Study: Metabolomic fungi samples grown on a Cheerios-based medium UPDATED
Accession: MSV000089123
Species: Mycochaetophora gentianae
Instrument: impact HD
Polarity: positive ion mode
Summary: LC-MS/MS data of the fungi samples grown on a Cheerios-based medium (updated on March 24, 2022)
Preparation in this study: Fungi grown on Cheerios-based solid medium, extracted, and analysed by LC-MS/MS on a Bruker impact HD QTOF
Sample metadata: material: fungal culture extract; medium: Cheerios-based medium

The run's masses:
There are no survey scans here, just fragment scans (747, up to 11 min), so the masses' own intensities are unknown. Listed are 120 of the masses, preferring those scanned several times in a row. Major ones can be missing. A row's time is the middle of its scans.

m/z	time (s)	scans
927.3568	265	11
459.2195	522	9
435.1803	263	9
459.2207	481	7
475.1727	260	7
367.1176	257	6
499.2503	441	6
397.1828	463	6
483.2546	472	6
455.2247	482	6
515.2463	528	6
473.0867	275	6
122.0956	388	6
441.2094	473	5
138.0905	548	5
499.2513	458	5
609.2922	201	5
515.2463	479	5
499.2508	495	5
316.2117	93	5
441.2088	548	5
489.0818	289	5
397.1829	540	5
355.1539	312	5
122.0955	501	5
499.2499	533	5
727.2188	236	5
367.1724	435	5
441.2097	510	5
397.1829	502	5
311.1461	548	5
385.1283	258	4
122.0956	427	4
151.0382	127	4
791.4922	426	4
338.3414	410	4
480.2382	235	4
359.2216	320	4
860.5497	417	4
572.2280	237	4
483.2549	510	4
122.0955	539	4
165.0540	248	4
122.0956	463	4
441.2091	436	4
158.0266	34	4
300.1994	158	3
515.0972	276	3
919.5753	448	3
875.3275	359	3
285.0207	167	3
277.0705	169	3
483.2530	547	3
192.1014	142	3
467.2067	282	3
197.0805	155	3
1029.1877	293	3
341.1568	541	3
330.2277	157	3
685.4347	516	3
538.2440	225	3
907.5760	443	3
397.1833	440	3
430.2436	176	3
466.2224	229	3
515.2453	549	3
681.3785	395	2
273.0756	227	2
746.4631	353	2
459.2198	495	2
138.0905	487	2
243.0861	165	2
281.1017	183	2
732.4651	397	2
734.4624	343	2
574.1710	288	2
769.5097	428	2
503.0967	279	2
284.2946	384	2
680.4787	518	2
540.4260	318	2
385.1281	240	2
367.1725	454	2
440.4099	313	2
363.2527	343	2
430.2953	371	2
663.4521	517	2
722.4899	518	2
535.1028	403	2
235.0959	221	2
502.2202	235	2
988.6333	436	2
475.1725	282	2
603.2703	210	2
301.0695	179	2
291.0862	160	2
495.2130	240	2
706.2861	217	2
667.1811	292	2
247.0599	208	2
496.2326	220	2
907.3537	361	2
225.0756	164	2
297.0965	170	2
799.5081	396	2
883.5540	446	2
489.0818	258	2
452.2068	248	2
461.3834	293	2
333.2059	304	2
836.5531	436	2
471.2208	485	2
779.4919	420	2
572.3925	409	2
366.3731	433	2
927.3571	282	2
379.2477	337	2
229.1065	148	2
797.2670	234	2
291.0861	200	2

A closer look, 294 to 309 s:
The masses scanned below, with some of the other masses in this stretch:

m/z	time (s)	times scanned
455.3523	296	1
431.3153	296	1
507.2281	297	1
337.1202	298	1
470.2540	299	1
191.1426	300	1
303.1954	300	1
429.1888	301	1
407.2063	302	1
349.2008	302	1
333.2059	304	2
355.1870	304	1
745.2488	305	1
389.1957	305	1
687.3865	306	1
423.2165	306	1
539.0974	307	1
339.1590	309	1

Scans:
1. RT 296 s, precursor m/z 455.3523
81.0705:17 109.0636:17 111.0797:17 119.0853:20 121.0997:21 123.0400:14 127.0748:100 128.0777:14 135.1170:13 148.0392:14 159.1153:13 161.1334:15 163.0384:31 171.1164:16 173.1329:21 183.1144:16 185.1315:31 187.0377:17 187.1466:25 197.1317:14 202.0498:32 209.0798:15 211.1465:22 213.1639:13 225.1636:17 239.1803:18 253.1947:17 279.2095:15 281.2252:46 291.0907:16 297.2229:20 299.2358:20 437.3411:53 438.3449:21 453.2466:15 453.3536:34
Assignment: Composition C30H47O3+; not identified further.
Assigned peaks: 81.0705 C6H9+ | 109.0636 C7H9O+ | 111.0797 C7H11O+ | 119.0853 C9H11+ | 127.0748 C7H11O2+ | 135.1170 C10H15+ | 159.1153 C12H15+ | 163.0384 C9H7O3+ | 171.1164 C13H15+ | 185.1315 C14H17+ | 187.0377 C11H7O3+ | 187.1466 C14H19+ | 197.1317 C15H17+ | 211.1465 C16H19+ | 213.1639 C16H21+ | 225.1636 C17H21+ | 253.1947 C19H25+ | 279.2095 C21H27+ (C9H20O3 lost) | 281.2252 C21H29+ (C9H18O3 lost) | 299.2358 C21H31O+ (C9H16O2 lost) | 437.3411 C30H45O2+ (H2O lost)
Ranked candidates for C30H46O3 [M+H]+: Seocalcitol, C=C1C(=CC=C2CCCC3(C)C2CCC3C(C)C=CC=CC(O)(CC)CC)CC(O)CC1O: 0.26 | Ganoderic Acid Y, CC(=CCCC(C)C1CCC2(C)C3=CCC4C(C)(CCC(O)C4(C)C)C3=CCC12C)C(=O)O: 0.10 | C=C(CC(C)CCC=C(C)C(=O)O)C1C=C2C(=CCC3C2(C)CCC(O)C3(C)C)C1(C)CC: 0.06 | other: 0.58

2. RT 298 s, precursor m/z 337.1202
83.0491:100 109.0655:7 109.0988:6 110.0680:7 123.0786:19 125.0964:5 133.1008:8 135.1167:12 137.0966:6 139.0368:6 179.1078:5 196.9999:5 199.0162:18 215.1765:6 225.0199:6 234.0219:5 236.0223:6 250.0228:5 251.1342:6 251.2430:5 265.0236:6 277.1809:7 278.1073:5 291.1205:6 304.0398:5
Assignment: Low-mass fragments fit 135.1167 C10H15+, 133.1008 C10H13+, 83.0491 C5H7O+. No formula scored well. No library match.

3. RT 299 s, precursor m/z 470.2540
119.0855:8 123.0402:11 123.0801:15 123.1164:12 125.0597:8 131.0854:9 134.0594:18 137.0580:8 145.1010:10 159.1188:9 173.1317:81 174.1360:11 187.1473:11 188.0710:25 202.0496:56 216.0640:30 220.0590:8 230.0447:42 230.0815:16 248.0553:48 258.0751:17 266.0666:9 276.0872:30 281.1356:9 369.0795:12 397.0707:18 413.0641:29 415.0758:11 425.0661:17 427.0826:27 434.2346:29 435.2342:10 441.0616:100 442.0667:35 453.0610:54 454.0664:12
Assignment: Low-mass fragments fit 173.1317 C13H17+, 145.1010 C11H13+, 131.0854 C10H11+, 125.0597 C7H9O2+, 123.1164 C9H15+, 119.0855 C9H11+. No formula scored well. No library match.

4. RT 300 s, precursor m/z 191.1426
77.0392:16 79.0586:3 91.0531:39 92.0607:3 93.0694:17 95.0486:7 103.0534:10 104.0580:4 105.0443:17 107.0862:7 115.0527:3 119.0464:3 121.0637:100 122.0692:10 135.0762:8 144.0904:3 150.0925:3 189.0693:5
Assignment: Composition C13H19O+; not identified further.
Assigned peaks: 77.0392 C6H5+ (C7H14O lost) | 91.0531 C7H7+ (C6H12O lost) | 93.0694 C7H9+ (C6H10O lost) | 95.0486 C6H7O+ (C7H12 lost) | 103.0534 C8H7+ (C5H12O lost) | 121.0637 C8H9O+ (C5H10 lost)

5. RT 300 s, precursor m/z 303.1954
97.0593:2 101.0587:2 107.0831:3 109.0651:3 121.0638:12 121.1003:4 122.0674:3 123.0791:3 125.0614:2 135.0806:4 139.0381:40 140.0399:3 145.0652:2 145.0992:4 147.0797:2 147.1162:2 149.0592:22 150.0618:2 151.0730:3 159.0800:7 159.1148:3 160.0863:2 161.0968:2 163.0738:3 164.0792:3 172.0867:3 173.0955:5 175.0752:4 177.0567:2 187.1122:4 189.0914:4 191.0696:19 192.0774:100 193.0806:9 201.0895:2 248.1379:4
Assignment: Composition C19H27O3+; not identified further.
Assigned peaks: 121.0638 C8H9O+ (C11H18O2 lost) | 139.0381 C7H7O3+ (C12H20 lost) | 149.0592 C9H9O2+ (C10H18O lost) | 159.0800 C11H11O+ (C8H16O2 lost) | 173.0955 C12H13O+ (C7H14O2 lost) | 175.0752 C11H11O2+ (C8H16O lost) | 191.0696 C11H11O3+ (C8H16 lost) | 192.0774 C11H12O3+•

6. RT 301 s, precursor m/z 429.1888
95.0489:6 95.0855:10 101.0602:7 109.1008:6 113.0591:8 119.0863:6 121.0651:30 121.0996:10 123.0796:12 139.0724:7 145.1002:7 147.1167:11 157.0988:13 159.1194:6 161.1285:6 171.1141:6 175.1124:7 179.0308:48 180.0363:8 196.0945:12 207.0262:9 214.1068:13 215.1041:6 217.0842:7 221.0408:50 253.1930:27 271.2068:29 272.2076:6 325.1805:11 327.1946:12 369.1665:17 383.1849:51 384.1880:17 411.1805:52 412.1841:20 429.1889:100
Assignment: Ion formula probably C22H30NaO7+.
Assigned peaks: 95.0489 C6H7O+ | 95.0855 C7H11+ | 101.0602 C5H9O2+ | 109.1008 C8H13+ | 113.0591 C6H9O2+ | 121.0651 C8H9O+ | 139.0724 C6H12NaO2+ | 145.1002 C11H13+ | 147.1167 C11H15+ | 179.0308 C7H8NaO4+ | 207.0262 C8H8NaO5+ | 215.1041 C12H16NaO2+ | 221.0408 C9H10NaO5+ | 327.1946 C21H27O3+ (CH3NaO4 lost) | 369.1665 C20H26NaO5+ (C2H4O2 lost) | 429.1889 precursor

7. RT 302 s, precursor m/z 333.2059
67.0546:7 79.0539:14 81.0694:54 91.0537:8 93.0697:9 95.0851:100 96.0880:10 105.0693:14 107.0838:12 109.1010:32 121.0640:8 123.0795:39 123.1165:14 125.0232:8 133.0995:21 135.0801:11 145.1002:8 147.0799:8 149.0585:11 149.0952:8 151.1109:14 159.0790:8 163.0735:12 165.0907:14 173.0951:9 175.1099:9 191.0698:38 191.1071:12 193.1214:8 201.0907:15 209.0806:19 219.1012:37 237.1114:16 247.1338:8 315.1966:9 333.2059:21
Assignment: Composition C20H29O4+; not identified further.
Assigned peaks: 67.0546 C5H7+ | 79.0539 C6H7+ | 81.0694 C6H9+ | 91.0537 C7H7+ | 93.0697 C7H9+ | 95.0851 C7H11+ | 105.0693 C8H9+ | 109.1010 C8H13+ | 121.0640 C8H9O+ | 123.1165 C9H15+ | 125.0232 C6H5O3+ | 135.0801 C9H11O+ (C11H18O3 lost) | 145.1002 C11H13+ (C9H16O4 lost) | 147.0799 C10H11O+ (C10H18O3 lost) | 149.0585 C9H9O2+ (C11H20O2 lost) | 149.0952 C10H13O+ (C10H16O3 lost) | 151.1109 C10H15O+ (C10H14O3 lost) | 159.0790 C11H11O+ (C9H18O3 lost) | 165.0907 C10H13O2+ (C10H16O2 lost) | 173.0951 C12H13O+ (C8H16O3 lost) | 191.0698 C11H11O3+ (C9H18O lost) | 193.1214 C12H17O2+ (C8H12O2 lost) | 201.0907 C13H13O2+ (C7H16O2 lost) | 209.0806 C11H13O4+ (C9H16 lost) | 219.1012 C13H15O3+ (C7H14O lost) | 237.1114 C13H17O4+ (C7H12 lost) | 333.2059 precursor

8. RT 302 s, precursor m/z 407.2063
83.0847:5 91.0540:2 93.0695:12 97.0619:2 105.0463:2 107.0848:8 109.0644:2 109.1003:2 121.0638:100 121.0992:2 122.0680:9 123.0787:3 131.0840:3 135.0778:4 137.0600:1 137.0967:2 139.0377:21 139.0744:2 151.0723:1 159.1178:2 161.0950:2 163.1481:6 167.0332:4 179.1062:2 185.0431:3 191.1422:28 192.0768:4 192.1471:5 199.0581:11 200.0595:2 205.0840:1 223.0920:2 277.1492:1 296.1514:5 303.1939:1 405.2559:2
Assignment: Ion formula probably C22H31O7+.
Assigned peaks: 83.0847 C6H11+ | 93.0695 C7H9+ | 107.0848 C8H11+ | 121.0638 C8H9O+ | 139.0377 C7H7O3+ | 163.1481 C12H19+ | 191.1422 C13H19O+

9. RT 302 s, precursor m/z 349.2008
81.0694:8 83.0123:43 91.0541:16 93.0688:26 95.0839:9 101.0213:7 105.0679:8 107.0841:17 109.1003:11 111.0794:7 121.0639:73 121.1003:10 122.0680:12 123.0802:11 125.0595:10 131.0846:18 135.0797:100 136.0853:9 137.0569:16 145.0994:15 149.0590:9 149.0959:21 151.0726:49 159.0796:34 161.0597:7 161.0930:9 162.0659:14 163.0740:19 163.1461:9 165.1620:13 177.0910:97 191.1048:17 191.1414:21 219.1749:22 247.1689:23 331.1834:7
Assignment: Likely formula C20H28O5 ([M+H]+, ion C20H29O5+).
Assigned peaks: 81.0694 C6H9+ | 83.0123 C4H3O2+ | 91.0541 C7H7+ | 93.0688 C7H9+ | 109.1003 C8H13+ | 111.0794 C7H11O+ | 121.0639 C8H9O+ | 121.1003 C9H13+ | 125.0595 C7H9O2+ | 131.0846 C10H11+ | 135.0797 C9H11O+ | 149.0590 C9H9O2+ | 149.0959 C10H13O+ | 159.0796 C11H11O+ (C9H18O4 lost) | 161.0597 C10H9O2+ (C10H20O3 lost) | 163.0740 C10H11O2+ (C10H18O3 lost) | 177.0910 C11H13O2+ (C9H16O3 lost) | 247.1689 C16H23O2+ (C4H6O3 lost)

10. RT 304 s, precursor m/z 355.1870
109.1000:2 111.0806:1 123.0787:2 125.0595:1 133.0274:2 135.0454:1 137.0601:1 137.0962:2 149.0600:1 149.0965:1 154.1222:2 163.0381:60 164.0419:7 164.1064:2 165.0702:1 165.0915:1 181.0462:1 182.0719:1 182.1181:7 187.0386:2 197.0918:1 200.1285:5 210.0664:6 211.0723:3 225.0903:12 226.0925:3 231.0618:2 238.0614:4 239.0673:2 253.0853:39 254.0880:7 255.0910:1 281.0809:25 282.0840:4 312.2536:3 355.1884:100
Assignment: Composition C20H28NaO4+; not identified further. Another ion of the same compound would help confirm this.

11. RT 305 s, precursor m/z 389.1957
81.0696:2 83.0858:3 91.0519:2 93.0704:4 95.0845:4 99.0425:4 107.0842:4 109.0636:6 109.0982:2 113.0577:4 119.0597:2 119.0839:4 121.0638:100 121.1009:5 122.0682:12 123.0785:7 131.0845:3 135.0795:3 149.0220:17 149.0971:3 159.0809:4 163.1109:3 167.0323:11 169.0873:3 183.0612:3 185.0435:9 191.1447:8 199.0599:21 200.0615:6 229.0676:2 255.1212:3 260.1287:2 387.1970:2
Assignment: Ion formula probably C22H29O6+.
Assigned peaks: 93.0704 C7H9+ | 95.0845 C7H11+ | 109.0636 C7H9O+ | 121.0638 C8H9O+ | 121.1009 C9H13+ | 149.0220 C8H5O3+ | 185.0435 C8H9O5+ | 199.0599 C9H11O5+ (C13H18O lost)

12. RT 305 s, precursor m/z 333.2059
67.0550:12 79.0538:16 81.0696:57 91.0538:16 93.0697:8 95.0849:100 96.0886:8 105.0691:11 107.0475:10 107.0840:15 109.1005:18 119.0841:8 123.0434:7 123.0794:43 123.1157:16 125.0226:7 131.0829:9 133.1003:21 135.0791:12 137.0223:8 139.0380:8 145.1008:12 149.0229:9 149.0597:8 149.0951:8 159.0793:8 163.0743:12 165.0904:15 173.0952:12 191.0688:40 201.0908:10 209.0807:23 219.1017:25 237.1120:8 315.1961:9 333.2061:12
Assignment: Composition C20H29O4+; not identified further.
Assigned peaks: 79.0538 C6H7+ | 81.0696 C6H9+ | 91.0538 C7H7+ | 93.0697 C7H9+ | 95.0849 C7H11+ | 105.0691 C8H9+ | 109.1005 C8H13+ | 123.1157 C9H15+ | 125.0226 C6H5O3+ | 133.1003 C10H13+ | 135.0791 C9H11O+ (C11H18O3 lost) | 137.0223 C7H5O3+ (C13H24O lost) | 139.0380 C7H7O3+ (C13H22O lost) | 145.1008 C11H13+ (C9H16O4 lost) | 149.0229 C8H5O3+ (C12H24O lost) | 149.0597 C9H9O2+ (C11H20O2 lost) | 149.0951 C10H13O+ (C10H16O3 lost) | 159.0793 C11H11O+ (C9H18O3 lost) | 163.0743 C10H11O2+ (C10H18O2 lost) | 165.0904 C10H13O2+ (C10H16O2 lost) | 173.0952 C12H13O+ (C8H16O3 lost) | 191.0688 C11H11O3+ (C9H18O lost) | 201.0908 C13H13O2+ (C7H16O2 lost) | 209.0807 C11H13O4+ (C9H16 lost) | 219.1017 C13H15O3+ (C7H14O lost) | 237.1120 C13H17O4+ (C7H12 lost) | 333.2061 precursor

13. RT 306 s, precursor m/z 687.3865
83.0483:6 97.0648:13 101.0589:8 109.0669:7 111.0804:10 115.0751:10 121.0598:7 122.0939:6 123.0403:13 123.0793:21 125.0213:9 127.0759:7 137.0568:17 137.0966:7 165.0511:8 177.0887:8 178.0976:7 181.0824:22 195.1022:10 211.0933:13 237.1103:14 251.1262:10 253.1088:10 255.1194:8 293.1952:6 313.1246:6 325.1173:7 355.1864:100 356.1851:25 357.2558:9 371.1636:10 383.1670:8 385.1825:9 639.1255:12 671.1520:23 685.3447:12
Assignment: Ion formula probably C40H56NaO8+.
Assigned peaks: 83.0483 C5H7O+ | 97.0648 C6H9O+ | 101.0589 C5H9O2+ | 111.0804 C7H11O+ | 115.0751 C6H11O2+ | 125.0213 C4H6NaO3+ | 127.0759 C7H11O2+ | 137.0568 C6H10NaO2+ | 137.0966 C9H13O+ | 165.0511 C7H10NaO3+ | 177.0887 C9H14NaO2+ | 181.0824 C8H14NaO3+ | 211.0933 C9H16NaO4+ | 237.1103 C13H17O4+ | 251.1262 C14H19O4+ | 255.1194 C11H20NaO5+ | 293.1952 C14H29O6+ | 313.1246 C13H22NaO7+ | 325.1173 C21H18NaO2+ | 355.1864 C20H28NaO4+ | 371.1636 C25H23O3+ | 383.1670 C17H28NaO8+ | 385.1825 C17H30NaO8+

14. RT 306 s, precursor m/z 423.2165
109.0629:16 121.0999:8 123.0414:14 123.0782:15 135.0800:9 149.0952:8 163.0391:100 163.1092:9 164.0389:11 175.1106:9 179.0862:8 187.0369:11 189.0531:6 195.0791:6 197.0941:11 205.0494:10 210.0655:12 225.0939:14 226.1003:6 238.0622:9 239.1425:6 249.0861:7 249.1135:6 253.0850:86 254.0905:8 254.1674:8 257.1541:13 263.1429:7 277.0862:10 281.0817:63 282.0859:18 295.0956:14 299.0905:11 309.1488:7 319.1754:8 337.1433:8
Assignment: Composition C26H31O5+; not identified further.
Assigned peaks: 121.0999 C9H13+ | 135.0800 C9H11O+ | 149.0952 C10H13O+ | 163.0391 C9H7O3+ | 175.1106 C12H15O+ | 189.0531 C11H9O3+ | 195.0791 C14H11O+ | 205.0494 C11H9O4+ | 239.1425 C17H19O+ (C9H12O4 lost) | 253.0850 C16H13O3+ (C10H18O2 lost) | 263.1429 C19H19O+ (C7H12O4 lost) | 277.0862 C18H13O3+ (C8H18O2 lost) | 295.0956 C18H15O4+ (C8H16O lost) | 299.0905 C17H15O5+ (C9H16 lost) | 309.1488 C20H21O3+ (C6H10O2 lost) | 337.1433 C21H21O4+ (C5H10O lost)
Ranked candidates for C26H30O5 [M+H]+: C=C(C)C(CC=C(C)C)Cc1c(O)cc(C)c2c1OC(c1ccc(O)cc1O)CC2=O: 0.15 | C=C(C)C(CC=C(C)C)Cc1c(C)cc(O)c2c1OC(c1ccc(O)cc1O)CC2=O: 0.10 | other: 0.75

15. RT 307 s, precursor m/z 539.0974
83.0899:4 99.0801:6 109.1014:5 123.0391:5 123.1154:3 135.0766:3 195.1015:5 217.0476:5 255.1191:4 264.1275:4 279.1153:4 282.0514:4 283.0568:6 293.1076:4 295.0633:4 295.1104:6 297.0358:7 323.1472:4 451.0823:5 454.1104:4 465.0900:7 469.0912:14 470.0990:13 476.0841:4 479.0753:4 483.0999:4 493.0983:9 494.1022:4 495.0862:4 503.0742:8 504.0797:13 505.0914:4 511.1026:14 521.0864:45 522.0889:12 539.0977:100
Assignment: Composition C30H19O10+; not identified further.
Assigned peaks: 279.1153 C22H15+ | 295.1104 C22H15O+ | 469.0912 C27H17O8+ (C3H2O2 lost) | 470.0990 C27H18O8+• | 479.0753 C28H15O8+ (C2H4O2 lost) | 511.1026 C29H19O9+ (CO lost) | 521.0864 C30H17O9+ (H2O lost) | 539.0977 precursor

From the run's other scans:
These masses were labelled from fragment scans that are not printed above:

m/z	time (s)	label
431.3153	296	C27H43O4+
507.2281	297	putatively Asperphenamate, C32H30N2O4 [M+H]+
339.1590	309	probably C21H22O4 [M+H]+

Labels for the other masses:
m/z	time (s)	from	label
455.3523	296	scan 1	C30H47O3+
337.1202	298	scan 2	unassigned
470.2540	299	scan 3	unassigned
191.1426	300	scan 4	C13H19O+
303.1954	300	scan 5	C19H27O3+
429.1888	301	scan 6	tentatively C22H30NaO7+
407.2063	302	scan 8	tentatively C22H31O7+
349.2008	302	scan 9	probably C20H28O5 [M+H]+
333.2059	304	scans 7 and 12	C20H29O4+
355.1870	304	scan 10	probably C20H28NaO4+
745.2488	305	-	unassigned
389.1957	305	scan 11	tentatively C22H29O6+
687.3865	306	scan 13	tentatively C40H56NaO8+
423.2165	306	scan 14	C26H31O5+
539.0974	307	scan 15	C30H19O10+